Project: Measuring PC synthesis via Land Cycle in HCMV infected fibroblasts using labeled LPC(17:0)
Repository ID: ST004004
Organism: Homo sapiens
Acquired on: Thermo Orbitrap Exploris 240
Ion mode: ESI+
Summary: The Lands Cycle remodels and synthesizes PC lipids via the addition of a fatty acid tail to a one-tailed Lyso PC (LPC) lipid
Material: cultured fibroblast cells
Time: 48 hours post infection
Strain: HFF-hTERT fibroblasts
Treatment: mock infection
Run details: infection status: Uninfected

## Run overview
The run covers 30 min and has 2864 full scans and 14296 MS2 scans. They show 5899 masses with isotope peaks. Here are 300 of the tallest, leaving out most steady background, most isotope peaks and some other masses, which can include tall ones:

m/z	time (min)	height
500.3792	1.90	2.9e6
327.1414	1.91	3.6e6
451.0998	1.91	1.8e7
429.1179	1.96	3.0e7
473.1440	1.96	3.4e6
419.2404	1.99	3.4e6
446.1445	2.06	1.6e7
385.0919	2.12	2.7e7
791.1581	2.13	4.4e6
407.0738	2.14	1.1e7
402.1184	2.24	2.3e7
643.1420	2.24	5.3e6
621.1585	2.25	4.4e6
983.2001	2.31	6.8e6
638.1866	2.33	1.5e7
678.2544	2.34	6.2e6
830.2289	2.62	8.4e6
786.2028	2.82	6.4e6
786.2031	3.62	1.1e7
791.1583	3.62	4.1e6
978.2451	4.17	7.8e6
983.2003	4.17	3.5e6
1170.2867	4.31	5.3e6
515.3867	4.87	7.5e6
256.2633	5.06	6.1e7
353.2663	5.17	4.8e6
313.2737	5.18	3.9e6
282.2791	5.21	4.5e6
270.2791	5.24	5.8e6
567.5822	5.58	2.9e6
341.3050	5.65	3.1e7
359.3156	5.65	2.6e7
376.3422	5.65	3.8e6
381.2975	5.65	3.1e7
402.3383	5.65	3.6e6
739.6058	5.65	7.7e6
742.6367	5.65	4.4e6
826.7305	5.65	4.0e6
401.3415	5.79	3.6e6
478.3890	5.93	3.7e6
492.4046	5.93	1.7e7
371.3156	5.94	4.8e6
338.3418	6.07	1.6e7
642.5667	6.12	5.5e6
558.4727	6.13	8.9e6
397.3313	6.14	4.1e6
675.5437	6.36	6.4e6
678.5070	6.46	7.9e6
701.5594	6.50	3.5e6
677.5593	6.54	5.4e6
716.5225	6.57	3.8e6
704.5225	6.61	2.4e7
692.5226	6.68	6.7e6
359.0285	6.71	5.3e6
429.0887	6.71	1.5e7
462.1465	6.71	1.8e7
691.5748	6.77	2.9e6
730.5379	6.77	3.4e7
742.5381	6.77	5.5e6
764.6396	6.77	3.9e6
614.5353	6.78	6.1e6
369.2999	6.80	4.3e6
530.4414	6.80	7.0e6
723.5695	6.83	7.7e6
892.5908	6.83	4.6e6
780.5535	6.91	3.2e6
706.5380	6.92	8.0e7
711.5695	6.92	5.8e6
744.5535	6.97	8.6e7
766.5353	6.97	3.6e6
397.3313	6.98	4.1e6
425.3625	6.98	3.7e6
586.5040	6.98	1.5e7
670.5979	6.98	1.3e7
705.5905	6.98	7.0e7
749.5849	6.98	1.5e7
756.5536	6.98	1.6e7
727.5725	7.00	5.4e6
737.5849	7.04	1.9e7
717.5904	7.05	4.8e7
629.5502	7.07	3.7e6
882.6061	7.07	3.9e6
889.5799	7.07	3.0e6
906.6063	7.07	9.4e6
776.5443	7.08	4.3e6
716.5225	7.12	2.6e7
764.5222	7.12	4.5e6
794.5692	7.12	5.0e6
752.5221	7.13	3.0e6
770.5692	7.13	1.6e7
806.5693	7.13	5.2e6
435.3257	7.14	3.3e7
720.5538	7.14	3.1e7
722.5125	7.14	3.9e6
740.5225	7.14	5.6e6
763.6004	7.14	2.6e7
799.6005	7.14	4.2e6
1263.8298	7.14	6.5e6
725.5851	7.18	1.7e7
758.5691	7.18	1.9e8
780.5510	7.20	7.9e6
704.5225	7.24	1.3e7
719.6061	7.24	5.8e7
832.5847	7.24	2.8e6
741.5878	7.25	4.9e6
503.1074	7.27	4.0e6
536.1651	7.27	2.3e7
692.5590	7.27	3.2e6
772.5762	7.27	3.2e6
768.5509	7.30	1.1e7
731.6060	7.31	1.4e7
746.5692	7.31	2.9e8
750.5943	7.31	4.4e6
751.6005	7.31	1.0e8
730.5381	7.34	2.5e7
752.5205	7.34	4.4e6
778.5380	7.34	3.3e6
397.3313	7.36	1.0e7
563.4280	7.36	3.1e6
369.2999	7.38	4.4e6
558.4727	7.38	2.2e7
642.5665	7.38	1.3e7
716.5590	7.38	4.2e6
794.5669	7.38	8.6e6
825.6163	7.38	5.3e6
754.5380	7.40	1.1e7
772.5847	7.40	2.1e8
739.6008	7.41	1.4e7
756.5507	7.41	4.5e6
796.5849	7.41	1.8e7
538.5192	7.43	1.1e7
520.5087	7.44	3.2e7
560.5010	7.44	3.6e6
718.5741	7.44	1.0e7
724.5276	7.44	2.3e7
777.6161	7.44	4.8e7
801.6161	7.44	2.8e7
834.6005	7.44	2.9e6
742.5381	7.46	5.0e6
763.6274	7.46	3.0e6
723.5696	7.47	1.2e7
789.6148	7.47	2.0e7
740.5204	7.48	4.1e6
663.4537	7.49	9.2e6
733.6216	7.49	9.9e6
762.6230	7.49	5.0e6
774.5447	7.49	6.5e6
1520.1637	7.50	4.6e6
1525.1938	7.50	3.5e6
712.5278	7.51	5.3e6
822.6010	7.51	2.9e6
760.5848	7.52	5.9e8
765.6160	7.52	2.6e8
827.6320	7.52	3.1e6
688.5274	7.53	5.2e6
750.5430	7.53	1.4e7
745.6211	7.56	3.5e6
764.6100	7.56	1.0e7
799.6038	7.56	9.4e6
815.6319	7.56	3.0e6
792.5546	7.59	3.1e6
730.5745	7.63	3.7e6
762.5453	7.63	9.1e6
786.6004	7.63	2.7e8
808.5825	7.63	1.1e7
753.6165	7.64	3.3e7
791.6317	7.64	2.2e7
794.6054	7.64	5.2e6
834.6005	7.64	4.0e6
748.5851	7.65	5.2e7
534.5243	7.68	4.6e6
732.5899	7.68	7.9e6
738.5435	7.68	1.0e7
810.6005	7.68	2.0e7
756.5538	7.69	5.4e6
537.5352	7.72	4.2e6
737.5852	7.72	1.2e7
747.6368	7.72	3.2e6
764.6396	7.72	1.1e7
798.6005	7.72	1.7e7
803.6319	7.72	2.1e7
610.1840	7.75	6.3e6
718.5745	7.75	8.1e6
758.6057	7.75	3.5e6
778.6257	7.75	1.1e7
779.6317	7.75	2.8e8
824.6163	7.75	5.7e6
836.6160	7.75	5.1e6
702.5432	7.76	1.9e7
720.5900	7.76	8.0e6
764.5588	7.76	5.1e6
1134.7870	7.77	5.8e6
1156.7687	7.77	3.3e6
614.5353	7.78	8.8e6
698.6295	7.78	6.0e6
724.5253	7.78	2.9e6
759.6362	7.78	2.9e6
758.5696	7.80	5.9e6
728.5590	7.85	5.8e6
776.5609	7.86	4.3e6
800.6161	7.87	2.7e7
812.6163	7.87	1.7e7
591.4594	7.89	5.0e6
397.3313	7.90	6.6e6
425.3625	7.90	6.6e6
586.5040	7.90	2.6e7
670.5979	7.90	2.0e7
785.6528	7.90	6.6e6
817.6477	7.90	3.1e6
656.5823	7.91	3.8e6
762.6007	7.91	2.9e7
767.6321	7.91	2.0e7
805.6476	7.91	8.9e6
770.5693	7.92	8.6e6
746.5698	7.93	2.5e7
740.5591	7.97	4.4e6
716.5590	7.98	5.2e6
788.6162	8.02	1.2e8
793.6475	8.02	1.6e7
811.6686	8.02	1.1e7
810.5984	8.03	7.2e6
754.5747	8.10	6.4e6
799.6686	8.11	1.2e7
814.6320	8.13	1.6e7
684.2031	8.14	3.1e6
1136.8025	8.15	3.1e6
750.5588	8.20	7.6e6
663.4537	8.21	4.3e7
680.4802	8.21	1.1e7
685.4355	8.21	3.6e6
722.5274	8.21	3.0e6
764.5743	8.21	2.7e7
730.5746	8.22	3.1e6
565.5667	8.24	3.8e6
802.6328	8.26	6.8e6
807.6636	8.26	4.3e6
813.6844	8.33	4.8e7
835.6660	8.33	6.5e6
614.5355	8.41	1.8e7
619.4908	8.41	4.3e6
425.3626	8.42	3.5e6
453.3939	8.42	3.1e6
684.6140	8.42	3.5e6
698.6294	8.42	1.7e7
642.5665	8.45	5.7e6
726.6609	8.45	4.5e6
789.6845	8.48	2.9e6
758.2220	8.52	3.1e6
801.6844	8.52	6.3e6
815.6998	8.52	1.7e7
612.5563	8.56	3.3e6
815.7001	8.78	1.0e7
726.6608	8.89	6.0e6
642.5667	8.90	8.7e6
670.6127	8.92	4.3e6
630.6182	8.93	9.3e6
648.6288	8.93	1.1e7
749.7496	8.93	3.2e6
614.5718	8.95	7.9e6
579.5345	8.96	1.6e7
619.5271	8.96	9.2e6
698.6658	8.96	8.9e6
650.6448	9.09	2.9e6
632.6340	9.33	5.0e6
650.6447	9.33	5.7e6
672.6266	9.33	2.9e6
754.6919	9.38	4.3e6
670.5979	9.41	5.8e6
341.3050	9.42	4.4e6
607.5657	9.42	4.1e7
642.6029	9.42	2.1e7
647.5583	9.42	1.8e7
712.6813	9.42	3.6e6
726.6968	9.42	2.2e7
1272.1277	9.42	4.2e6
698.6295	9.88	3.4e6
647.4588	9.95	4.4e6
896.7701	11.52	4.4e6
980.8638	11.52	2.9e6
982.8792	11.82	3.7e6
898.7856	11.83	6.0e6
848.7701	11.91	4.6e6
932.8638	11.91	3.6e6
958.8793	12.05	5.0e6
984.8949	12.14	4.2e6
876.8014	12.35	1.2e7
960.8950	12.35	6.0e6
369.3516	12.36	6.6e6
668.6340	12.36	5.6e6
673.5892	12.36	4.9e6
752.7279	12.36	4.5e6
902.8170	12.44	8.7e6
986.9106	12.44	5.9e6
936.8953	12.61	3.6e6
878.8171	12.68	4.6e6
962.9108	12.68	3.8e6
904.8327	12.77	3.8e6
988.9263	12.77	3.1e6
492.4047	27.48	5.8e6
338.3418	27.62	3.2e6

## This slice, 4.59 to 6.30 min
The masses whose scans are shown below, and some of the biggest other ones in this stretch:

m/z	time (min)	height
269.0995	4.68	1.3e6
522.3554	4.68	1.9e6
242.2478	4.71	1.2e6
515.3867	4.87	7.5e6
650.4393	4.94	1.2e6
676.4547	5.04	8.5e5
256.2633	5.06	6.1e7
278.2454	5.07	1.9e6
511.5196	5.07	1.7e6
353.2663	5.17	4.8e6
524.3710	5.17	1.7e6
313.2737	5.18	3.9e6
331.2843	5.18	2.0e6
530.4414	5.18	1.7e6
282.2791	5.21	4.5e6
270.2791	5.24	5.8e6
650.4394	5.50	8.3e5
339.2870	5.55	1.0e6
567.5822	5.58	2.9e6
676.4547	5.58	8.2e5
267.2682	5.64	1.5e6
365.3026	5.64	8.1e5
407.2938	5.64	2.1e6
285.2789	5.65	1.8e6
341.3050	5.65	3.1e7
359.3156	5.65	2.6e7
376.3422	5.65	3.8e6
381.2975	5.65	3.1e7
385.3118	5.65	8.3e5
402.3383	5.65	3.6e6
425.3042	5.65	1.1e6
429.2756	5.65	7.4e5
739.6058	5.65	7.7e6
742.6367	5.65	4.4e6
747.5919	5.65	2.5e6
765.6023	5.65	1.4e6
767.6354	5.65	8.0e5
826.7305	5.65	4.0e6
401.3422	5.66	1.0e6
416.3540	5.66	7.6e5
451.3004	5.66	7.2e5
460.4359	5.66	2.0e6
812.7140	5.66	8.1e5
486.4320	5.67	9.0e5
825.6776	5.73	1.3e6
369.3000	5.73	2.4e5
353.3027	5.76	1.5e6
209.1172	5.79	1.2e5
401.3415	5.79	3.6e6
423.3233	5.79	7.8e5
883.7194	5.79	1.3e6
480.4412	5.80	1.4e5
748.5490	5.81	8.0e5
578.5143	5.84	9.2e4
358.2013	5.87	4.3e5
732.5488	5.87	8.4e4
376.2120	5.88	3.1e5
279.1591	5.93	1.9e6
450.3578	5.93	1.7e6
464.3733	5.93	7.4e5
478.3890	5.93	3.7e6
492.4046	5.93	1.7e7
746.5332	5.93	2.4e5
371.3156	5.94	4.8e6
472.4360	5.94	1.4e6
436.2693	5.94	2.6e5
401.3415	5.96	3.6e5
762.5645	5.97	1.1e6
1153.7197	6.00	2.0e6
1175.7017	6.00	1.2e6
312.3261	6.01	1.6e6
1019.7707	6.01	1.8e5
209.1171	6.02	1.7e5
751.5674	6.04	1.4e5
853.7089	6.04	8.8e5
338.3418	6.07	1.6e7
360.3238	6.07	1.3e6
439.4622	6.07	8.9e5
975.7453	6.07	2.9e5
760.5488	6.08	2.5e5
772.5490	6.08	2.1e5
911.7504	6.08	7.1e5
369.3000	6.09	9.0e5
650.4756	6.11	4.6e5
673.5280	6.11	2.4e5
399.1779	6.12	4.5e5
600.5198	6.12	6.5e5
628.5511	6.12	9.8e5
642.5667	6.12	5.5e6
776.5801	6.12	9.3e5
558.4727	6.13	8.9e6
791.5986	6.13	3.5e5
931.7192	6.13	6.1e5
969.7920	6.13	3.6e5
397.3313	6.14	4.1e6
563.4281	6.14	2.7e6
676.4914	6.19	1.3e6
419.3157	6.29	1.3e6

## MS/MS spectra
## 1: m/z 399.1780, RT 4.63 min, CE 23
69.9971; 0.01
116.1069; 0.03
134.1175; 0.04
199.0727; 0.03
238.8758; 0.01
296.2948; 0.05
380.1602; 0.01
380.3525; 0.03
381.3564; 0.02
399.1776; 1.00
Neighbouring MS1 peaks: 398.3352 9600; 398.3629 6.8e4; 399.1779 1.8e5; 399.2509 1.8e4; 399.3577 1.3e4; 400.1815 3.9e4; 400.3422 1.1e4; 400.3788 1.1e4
Best ion formula, uncertain: C21H28NaO6+. Another ion of the same compound would help confirm this.

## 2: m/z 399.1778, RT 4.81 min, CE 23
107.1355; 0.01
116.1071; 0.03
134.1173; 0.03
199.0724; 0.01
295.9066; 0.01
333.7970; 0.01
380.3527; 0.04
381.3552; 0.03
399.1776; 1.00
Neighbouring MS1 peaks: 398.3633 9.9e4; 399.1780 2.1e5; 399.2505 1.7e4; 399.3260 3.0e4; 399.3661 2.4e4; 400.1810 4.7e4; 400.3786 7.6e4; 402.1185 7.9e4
Best ion formula, uncertain: C21H28NaO6+. Another ion of the same compound would help confirm this.

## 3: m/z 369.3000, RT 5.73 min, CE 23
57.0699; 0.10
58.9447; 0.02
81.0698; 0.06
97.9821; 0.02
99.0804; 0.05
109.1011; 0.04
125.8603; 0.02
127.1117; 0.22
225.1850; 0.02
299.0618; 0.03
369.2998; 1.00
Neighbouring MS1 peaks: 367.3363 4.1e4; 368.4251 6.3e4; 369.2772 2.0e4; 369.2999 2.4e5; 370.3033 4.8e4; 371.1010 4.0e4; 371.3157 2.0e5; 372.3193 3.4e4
Composition C22H41O4+; not identified further. Confidence 1.00. Likely class: Fatty Acyls.
Assigned peaks:
m/z 57.0699 C4H9+
m/z 81.0698 C6H9+
m/z 99.0804 C6H11O+
m/z 109.1011 C8H13+
m/z 127.1117 C8H15O+
m/z 225.1850 C14H25O2+
m/z 369.2998 C22H41O4+ (precursor)

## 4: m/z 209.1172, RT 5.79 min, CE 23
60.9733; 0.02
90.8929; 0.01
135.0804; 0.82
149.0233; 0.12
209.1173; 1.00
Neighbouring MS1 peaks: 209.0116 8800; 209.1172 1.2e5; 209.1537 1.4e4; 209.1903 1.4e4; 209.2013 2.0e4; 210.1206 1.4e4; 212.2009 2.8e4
Composition C12H17O3+; not identified further. Confidence 0.98.
Assigned peaks:
m/z 135.0804 C9H11O+
m/z 209.1173 C12H17O3+ (precursor)

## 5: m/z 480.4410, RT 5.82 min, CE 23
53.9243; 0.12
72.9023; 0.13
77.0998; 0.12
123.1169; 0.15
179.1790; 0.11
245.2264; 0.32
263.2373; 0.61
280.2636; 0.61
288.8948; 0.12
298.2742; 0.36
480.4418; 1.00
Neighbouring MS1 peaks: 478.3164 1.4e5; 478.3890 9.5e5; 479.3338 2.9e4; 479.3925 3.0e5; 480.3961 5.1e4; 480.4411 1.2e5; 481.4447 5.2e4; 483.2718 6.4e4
Composition C30H58NO3+; not identified further. Confidence 0.94.
Assigned peaks:
m/z 123.1169 C9H15+
m/z 179.1790 C13H23+
m/z 245.2264 C18H29+
m/z 263.2373 C18H31O+
m/z 280.2636 C18H34NO+
m/z 298.2742 C18H36NO2+
m/z 480.4418 C30H58NO3+ (precursor)

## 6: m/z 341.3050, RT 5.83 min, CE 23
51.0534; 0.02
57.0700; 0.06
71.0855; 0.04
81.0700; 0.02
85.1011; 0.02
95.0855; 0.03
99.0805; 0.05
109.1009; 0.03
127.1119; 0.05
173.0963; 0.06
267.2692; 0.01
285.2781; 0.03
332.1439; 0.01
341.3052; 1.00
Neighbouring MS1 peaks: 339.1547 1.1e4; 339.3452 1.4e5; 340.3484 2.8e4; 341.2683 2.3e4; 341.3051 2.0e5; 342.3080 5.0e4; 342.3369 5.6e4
Composition C21H41O3+; not identified further. Confidence 1.00. Likely class: Glycerolipids.
Assigned peaks:
m/z 57.0700 C4H9+
m/z 71.0855 C5H11+
m/z 81.0700 C6H9+
m/z 85.1011 C6H13+
m/z 95.0855 C7H11+
m/z 99.0805 C6H11O+
m/z 109.1009 C8H13+
m/z 127.1119 C8H15O+
m/z 285.2781 C18H37O2+
m/z 341.3052 C21H41O3+ (precursor)

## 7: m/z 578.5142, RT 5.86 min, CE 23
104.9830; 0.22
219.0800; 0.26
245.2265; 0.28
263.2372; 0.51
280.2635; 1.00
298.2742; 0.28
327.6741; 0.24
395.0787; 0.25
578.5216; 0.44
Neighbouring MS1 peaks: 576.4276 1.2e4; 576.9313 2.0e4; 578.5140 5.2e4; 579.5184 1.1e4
Best ion formula, uncertain: C36H68NO4+. Confidence 0.68.
Assigned peaks:
m/z 245.2265 C18H29+
m/z 263.2372 C18H31O+
m/z 280.2635 C18H34NO+
m/z 298.2742 C18H36NO2+

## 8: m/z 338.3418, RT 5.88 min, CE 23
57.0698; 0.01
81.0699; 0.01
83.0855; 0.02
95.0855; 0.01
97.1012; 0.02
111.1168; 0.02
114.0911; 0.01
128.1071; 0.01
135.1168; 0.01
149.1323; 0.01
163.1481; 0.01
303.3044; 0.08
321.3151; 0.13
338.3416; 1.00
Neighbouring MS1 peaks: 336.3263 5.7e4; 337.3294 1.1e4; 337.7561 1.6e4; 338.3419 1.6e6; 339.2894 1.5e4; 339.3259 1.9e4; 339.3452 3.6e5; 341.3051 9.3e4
Likely formula C22H43NO ([M+H]+, ion C22H44NO+). Confidence 1.00. Likely class: Fatty Acyls.
Assigned peaks:
m/z 57.0698 C4H9+
m/z 81.0699 C6H9+
m/z 83.0855 C6H11+
m/z 95.0855 C7H11+
m/z 97.1012 C7H13+
m/z 111.1168 C8H15+
m/z 114.0911 C6H12NO+
m/z 128.1071 C7H14NO+
m/z 135.1168 C10H15+
m/z 149.1323 C11H17+
m/z 163.1481 C12H19+
m/z 303.3044 C22H39+
m/z 321.3151 C22H41O+
m/z 338.3416 C22H44NO+ (precursor)

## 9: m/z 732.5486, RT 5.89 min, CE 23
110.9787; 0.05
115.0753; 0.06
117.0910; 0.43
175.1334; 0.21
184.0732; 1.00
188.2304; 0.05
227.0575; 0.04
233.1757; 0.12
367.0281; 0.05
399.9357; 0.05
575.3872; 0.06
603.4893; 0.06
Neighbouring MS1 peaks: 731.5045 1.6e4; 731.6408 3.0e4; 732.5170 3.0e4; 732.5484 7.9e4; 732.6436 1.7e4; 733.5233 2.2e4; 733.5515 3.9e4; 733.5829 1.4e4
No formula scored well. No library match.

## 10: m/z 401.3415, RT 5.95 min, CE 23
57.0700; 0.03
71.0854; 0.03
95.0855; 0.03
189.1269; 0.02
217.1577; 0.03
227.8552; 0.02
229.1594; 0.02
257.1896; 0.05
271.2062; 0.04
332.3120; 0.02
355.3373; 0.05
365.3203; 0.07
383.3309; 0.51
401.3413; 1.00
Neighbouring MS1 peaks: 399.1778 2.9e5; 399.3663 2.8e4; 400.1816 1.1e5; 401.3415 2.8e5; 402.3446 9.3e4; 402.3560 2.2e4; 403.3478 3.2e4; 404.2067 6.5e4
Likely formula C27H44O2 ([M+H]+, ion C27H45O2+). Confidence 0.91. Likely class: Steroids and steroid derivatives.
Assigned peaks:
m/z 57.0700 C4H9+
m/z 71.0854 C5H11+
m/z 95.0855 C7H11+
m/z 189.1269 C13H17O+
m/z 217.1577 C15H21O+
m/z 229.1594 C16H21O+
m/z 257.1896 C18H25O+
m/z 271.2062 C19H27O+
m/z 365.3203 C27H41+
m/z 383.3309 C27H43O+
m/z 401.3413 C27H45O2+ (precursor)

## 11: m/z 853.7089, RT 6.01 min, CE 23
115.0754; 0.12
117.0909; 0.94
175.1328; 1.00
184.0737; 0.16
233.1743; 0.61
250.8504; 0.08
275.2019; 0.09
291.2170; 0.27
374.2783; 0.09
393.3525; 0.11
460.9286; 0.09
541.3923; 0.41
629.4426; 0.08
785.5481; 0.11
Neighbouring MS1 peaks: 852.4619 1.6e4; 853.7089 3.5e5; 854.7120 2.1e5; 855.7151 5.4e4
No formula scored well. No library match.

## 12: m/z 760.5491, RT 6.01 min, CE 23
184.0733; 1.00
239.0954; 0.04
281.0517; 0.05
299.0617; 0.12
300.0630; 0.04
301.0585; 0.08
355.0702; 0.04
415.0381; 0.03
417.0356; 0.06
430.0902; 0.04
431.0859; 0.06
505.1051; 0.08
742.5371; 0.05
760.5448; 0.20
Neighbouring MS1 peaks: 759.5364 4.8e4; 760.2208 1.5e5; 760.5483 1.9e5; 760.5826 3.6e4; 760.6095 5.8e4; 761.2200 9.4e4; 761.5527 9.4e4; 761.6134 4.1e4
Best ion formula, uncertain: C41H79NO9P+. The spectrum may be mixed.
Assigned peaks:
m/z 184.0733 C5H15NO4P+
m/z 742.5371 C41H77NO8P+
m/z 760.5448 C41H79NO9P+ (precursor)

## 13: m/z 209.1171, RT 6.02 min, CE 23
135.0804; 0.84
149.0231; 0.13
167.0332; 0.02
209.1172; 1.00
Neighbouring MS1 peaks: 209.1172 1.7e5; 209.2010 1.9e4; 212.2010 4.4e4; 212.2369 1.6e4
Likely formula C12H16O3 ([M+H]+, ion C12H17O3+). Confidence 0.71.
Assigned peaks:
m/z 135.0804 C9H11O+
m/z 209.1172 C12H17O3+ (precursor)

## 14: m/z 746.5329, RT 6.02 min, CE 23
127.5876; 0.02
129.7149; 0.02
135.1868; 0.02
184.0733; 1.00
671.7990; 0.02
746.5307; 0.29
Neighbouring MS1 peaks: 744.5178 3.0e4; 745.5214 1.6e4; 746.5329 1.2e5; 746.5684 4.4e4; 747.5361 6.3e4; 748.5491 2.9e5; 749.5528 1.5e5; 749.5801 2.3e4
Best ion formula, uncertain: C40H77NO9P+. This scan alone may not settle the call. Confidence 0.82.
Assigned peaks:
m/z 184.0733 C5H15NO4P+
m/z 746.5307 C40H77NO9P+ (precursor)

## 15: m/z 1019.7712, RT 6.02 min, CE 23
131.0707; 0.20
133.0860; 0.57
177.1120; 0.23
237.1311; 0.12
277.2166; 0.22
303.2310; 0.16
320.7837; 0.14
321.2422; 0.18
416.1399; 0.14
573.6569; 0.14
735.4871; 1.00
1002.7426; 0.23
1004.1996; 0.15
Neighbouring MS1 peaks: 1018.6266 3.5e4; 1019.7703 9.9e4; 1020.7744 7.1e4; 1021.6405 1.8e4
Losses from the precursor: NH3 to 1002.7426. No formula scored well. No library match.

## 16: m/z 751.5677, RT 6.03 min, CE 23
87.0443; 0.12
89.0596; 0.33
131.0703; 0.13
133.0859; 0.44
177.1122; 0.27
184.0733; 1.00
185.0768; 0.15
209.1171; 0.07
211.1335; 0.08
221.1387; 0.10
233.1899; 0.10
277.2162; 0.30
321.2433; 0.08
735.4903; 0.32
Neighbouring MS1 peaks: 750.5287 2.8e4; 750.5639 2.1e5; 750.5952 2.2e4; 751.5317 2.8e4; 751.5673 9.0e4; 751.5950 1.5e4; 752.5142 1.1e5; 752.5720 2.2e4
Tentatively the lipid PS O-34:0 (C40H80NO9P, [M+H]+). What was isolated is the M+1 isotope of that ion. Confidence 0.62.

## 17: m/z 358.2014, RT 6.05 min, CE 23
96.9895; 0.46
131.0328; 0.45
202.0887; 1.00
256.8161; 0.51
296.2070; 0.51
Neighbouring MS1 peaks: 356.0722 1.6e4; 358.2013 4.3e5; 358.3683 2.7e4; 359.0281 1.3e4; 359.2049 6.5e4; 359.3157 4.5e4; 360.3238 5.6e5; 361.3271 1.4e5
Composition C21H28NO4+; not identified further. This scan alone may not settle the call.

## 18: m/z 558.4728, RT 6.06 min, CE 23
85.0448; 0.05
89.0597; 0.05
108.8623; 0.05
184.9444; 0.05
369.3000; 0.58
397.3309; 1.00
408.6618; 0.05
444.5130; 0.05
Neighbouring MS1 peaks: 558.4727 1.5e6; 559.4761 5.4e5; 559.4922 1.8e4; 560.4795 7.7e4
Best ion formula, uncertain: C32H64NO6+.
Assigned peaks:
m/z 369.3000 C22H41O4+
m/z 397.3309 C24H45O4+

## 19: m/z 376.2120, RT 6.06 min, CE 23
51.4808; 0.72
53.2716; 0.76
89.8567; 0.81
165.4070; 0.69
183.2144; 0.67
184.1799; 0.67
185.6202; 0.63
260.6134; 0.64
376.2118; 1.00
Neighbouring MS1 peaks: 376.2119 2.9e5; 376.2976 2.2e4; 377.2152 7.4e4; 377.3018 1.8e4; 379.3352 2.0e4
Best ion formula, uncertain: C21H30NO5+. Another ion of the same compound would help confirm this. Much of the strong signal is not assigned to this ion.

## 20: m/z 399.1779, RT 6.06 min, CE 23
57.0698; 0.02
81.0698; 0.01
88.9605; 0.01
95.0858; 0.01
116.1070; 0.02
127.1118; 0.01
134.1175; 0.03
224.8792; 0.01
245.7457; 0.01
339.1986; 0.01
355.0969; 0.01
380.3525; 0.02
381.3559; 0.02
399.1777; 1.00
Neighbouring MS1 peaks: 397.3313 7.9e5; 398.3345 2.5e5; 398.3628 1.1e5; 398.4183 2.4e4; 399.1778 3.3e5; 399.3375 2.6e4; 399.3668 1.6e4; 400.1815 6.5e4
No formula scored well. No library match.

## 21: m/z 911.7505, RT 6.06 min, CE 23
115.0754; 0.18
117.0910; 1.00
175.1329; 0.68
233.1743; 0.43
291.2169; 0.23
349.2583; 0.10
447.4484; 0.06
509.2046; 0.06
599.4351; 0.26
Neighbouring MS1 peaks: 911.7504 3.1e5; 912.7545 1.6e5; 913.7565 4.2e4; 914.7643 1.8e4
No formula scored well. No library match.

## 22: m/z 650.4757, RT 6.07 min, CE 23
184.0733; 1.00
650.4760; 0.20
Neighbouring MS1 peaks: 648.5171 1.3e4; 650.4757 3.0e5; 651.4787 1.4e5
Likely formula C34H68NO8P ([M+H]+, ion C34H69NO8P+). This scan alone may not settle the call. Confidence 0.77.
Assigned peaks:
m/z 184.0733 C5H15NO4P+
m/z 650.4760 C34H69NO8P+ (precursor)

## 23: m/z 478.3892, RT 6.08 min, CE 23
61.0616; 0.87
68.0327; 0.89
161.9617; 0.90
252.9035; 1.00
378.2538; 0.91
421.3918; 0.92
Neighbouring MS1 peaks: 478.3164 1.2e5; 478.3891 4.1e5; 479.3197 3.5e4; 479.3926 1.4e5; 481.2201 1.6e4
Best ion formula, uncertain: C29H52NO4+. This scan alone may not settle the call. Much of the strong signal is not assigned to this ion.

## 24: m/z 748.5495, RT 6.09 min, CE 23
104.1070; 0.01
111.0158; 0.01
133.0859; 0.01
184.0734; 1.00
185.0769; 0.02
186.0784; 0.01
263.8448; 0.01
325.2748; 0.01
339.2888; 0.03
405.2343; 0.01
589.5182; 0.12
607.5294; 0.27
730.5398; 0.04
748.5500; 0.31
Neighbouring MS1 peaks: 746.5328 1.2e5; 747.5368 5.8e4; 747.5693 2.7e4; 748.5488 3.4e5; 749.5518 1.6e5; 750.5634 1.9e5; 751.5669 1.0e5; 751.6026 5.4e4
Best ion formula, uncertain: C40H79NO9P+. Confidence 0.85.
Assigned peaks:
m/z 184.0734 C5H15NO4P+
m/z 589.5182 C38H69O4+
m/z 607.5294 C38H71O5+
m/z 730.5398 C40H77NO8P+
m/z 748.5500 C40H79NO9P+ (precursor)

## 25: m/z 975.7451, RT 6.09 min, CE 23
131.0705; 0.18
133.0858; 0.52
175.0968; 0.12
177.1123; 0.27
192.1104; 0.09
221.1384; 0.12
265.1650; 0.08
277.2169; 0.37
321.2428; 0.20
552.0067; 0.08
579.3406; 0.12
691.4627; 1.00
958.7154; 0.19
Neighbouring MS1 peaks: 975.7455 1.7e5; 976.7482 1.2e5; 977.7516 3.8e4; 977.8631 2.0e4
No formula scored well. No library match.

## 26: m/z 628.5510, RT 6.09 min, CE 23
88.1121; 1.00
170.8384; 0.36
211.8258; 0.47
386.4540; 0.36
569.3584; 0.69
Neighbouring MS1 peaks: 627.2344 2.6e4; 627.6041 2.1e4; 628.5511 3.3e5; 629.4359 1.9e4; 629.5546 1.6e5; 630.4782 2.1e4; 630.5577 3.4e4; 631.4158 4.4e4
Best ion formula, uncertain: C37H74NO6+. This scan alone may not settle the call.

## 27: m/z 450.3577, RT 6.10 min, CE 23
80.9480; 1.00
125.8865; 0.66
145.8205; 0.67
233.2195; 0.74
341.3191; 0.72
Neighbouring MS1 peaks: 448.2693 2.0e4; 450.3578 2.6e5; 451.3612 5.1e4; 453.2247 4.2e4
Best ion formula, uncertain: C27H48NO4+. Much of the strong signal is not assigned to this ion.

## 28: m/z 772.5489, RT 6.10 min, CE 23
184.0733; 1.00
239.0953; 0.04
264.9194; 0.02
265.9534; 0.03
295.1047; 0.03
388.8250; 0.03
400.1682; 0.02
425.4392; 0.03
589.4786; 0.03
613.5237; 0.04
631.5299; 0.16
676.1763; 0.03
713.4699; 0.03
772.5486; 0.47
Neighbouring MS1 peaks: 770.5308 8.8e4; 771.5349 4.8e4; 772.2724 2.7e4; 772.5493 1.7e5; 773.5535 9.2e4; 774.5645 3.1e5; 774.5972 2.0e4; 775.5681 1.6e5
Best ion formula, uncertain: C42H79NO9P+. Confidence 0.72. Likely class: Glycerophospholipids.
Assigned peaks:
m/z 184.0733 C5H15NO4P+
m/z 631.5299 C40H71O5+
m/z 772.5486 C42H79NO9P+ (precursor)

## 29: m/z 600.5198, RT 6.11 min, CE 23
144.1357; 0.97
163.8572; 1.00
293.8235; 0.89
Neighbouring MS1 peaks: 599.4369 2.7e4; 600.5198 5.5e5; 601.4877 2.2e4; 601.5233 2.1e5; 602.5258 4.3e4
Composition C35H70NO6+; not identified further. This scan alone may not settle the call. Much of the strong signal is not assigned to this ion.

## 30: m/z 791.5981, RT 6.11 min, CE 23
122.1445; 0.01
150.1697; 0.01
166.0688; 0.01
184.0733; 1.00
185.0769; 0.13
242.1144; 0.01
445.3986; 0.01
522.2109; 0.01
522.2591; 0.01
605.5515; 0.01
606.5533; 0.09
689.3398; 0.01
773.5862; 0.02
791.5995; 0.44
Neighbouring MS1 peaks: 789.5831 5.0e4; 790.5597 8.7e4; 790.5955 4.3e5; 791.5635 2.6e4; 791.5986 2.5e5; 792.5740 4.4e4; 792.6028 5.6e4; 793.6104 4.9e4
Tentatively the lipid PS O-37:1 (C43H84NO9P, [M+H]+). What was isolated is the M+1 isotope of that ion. Confidence 0.67.

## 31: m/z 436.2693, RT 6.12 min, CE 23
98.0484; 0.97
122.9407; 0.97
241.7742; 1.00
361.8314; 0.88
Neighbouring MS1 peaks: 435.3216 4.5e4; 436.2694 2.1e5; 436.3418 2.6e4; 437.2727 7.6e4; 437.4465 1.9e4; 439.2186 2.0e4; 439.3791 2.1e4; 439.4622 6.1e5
Best ion formula, uncertain: C24H38NO6+. Another ion of the same compound would help confirm this. Much of the strong signal is not assigned to this ion.

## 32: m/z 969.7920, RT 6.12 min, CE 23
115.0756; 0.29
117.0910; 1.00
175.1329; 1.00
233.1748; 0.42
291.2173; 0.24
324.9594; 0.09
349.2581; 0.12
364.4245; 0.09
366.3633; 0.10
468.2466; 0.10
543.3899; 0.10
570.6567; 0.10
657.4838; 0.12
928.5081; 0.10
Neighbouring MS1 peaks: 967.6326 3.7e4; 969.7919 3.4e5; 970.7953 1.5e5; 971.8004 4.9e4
No formula scored well. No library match.

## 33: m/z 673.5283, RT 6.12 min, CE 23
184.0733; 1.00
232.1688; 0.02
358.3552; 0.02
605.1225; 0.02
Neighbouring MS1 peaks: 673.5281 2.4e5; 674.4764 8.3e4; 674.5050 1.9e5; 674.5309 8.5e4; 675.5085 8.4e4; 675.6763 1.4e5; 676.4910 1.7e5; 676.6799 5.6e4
Likely formula C37H73N2O6P ([M+H]+, ion C37H74N2O6P+). Confidence 0.81. Likely class: Sphingolipids.
Assigned peaks:
m/z 184.0733 C5H15NO4P+

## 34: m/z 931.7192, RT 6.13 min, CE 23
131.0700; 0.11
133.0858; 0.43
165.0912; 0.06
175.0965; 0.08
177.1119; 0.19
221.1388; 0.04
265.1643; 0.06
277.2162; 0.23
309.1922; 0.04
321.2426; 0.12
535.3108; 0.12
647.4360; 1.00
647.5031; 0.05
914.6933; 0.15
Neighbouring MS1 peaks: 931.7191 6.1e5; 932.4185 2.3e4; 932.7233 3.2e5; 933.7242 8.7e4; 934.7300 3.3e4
Losses from the precursor: NH3 to 914.6933. No formula scored well. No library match.

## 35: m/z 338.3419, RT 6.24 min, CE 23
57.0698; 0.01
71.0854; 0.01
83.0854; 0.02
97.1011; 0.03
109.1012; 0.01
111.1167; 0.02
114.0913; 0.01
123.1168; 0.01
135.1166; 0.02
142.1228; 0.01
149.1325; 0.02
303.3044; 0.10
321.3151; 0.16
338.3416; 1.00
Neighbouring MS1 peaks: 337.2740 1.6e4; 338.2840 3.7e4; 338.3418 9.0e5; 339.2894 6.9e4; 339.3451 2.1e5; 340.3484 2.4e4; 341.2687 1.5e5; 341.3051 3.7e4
Composition C22H44NO+; not identified further. Confidence 1.00.
Assigned peaks:
m/z 57.0698 C4H9+
m/z 71.0854 C5H11+
m/z 83.0854 C6H11+
m/z 97.1011 C7H13+
m/z 109.1012 C8H13+
m/z 111.1167 C8H15+
m/z 114.0913 C6H12NO+
m/z 123.1168 C9H15+
m/z 135.1166 C10H15+
m/z 142.1228 C8H16NO+
m/z 149.1325 C11H17+
m/z 303.3044 C22H39+
m/z 321.3151 C22H41O+
m/z 338.3416 C22H44NO+ (precursor)

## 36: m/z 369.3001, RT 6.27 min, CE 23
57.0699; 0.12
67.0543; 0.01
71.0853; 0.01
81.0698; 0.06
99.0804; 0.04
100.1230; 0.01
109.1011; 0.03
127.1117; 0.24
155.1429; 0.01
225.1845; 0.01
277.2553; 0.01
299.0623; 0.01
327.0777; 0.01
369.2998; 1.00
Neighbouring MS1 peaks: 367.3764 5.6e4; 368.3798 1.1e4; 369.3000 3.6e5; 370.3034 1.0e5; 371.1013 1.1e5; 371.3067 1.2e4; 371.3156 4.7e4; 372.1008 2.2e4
Composition C22H41O4+; not identified further. Confidence 1.00. Likely class: Fatty Acyls. Possibly formed in the source.
Assigned peaks:
m/z 57.0699 C4H9+
m/z 67.0543 C5H7+
m/z 81.0698 C6H9+
m/z 99.0804 C6H11O+
m/z 109.1011 C8H13+
m/z 127.1117 C8H15O+
m/z 155.1429 C10H19O+
m/z 225.1845 C14H25O2+
m/z 369.2998 C22H41O4+ (precursor)

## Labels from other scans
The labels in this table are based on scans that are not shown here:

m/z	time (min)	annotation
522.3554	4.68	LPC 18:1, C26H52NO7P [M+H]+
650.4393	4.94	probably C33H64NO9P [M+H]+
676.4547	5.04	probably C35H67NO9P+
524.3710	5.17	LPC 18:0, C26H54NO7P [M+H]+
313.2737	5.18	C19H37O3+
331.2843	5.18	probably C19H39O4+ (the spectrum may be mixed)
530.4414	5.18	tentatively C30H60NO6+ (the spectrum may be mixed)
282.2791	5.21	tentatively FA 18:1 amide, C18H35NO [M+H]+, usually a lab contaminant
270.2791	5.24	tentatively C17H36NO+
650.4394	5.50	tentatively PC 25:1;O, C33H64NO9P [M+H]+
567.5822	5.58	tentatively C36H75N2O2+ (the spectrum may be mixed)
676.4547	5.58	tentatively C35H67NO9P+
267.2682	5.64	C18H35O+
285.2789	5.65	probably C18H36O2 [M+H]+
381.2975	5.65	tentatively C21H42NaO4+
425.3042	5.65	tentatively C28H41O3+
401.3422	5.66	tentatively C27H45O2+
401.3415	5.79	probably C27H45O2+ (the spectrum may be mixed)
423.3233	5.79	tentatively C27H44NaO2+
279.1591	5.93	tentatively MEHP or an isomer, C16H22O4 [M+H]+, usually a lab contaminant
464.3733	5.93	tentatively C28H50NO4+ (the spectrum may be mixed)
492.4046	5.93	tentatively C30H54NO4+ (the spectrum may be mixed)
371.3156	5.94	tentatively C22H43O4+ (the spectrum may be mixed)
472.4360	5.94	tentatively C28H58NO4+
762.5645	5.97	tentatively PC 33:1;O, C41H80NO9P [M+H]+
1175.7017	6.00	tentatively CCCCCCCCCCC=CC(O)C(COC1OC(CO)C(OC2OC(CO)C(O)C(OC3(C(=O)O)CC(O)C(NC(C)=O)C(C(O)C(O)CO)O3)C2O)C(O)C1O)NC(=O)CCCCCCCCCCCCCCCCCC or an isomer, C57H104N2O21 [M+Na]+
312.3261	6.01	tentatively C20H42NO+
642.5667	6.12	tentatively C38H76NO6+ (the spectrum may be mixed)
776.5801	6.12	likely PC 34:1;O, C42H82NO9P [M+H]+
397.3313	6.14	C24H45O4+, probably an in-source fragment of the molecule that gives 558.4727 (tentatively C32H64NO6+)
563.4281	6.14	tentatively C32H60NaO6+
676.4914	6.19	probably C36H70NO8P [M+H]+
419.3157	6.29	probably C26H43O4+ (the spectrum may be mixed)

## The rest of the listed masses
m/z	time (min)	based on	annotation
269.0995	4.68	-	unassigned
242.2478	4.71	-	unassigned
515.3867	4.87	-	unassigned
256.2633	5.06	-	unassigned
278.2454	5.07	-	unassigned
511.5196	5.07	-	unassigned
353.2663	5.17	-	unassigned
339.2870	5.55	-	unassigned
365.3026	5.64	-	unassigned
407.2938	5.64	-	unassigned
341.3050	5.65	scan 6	C21H41O3+
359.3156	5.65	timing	probably [M+H]+ of the molecule that gives 381.2975 (tentatively C21H42O4)
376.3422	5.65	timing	probably [M+NH4]+ of the molecule that gives 381.2975 (tentatively C21H42O4)
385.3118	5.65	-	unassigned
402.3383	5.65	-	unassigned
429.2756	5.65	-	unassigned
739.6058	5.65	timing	probably [2M+Na]+ of the molecule that gives 381.2975 (tentatively C21H42O4)
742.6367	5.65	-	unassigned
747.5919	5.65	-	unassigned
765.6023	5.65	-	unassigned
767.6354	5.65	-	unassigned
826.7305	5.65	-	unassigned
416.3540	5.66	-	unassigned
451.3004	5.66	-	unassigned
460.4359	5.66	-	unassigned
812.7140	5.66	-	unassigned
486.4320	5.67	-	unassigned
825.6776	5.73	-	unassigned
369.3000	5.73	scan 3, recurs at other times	C22H41O4+ (perhaps background, or a peak's tail)
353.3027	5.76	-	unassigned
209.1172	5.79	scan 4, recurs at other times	C12H17O3+ (perhaps background, or a peak's tail)
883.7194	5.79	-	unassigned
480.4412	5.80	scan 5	C30H58NO3+
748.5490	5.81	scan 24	tentatively C40H79NO9P+
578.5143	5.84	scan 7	tentatively C36H68NO4+
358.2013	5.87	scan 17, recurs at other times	probably C21H28NO4+ (perhaps background, or a peak's tail)
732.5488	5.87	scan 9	unassigned
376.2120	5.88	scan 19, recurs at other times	tentatively C21H30NO5+ (the spectrum may be mixed) (perhaps background, or a peak's tail)
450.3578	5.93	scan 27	tentatively C27H48NO4+ (the spectrum may be mixed)
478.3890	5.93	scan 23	tentatively C29H52NO4+ (the spectrum may be mixed)
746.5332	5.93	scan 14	tentatively C40H77NO9P+
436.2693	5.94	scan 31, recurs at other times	tentatively C24H38NO6+ (the spectrum may be mixed) (perhaps background, or a peak's tail)
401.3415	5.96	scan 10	probably C27H44O2 [M+H]+
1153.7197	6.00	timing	probably [M+H]+ of the molecule that gives 1175.7017 (C57H104N2O21)
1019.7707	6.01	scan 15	unassigned
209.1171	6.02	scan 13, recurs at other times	probably C12H16O3 [M+H]+ (perhaps background, or a peak's tail)
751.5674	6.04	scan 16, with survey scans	probably an isotope peak of 750.5639
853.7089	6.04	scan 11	unassigned
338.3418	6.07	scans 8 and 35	probably C22H43NO [M+H]+
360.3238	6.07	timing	probably [M+Na]+ of the molecule that gives 338.3418 (C22H43NO)
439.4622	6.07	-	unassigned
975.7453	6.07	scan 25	unassigned
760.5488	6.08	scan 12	tentatively C41H79NO9P+ (the spectrum may be mixed)
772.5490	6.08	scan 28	tentatively C42H79NO9P+
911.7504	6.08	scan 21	unassigned
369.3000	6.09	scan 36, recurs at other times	C22H41O4+ (perhaps background, or a peak's tail)
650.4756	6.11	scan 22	probably C34H68NO8P [M+H]+
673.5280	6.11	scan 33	probably C37H73N2O6P [M+H]+
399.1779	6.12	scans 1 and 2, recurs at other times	tentatively C21H28NaO6+ (perhaps background, or a peak's tail)
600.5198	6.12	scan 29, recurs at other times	probably C35H70NO6+ (the spectrum may be mixed) (perhaps background, or a peak's tail)
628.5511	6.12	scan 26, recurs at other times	tentatively C37H74NO6+ (perhaps background, or a peak's tail)
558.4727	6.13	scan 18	tentatively C32H64NO6+
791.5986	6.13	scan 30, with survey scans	probably an isotope peak of 790.5954
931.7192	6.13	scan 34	unassigned
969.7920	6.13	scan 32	unassigned

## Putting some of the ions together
- At 5.65 min, 4 masses probably come from one molecule, C21H42O4: 381.2975 [M+Na]+, 359.3156 [M+H]+, 376.3422 [M+NH4]+ and 739.6058 [2M+Na]+.
- At 6.00 min, 2 masses probably come from one molecule, tentatively CCCCCCCCCCC=CC(O)C(COC1OC(CO)C(OC2OC(CO)C(O)C(OC3(C(=O)O)CC(O)C(NC(C)=O)C(C(O)C(O)CO)O3)C2O)C(O)C1O)NC(=O)CCCCCCCCCCCCCCCCCC or an isomer (C57H104N2O21): 1175.7017 [M+Na]+ and 1153.7197 [M+H]+.
- At 6.07 min, 2 masses probably come from one molecule, C22H43NO: 338.3418 [M+H]+ and 360.3238 [M+Na]+.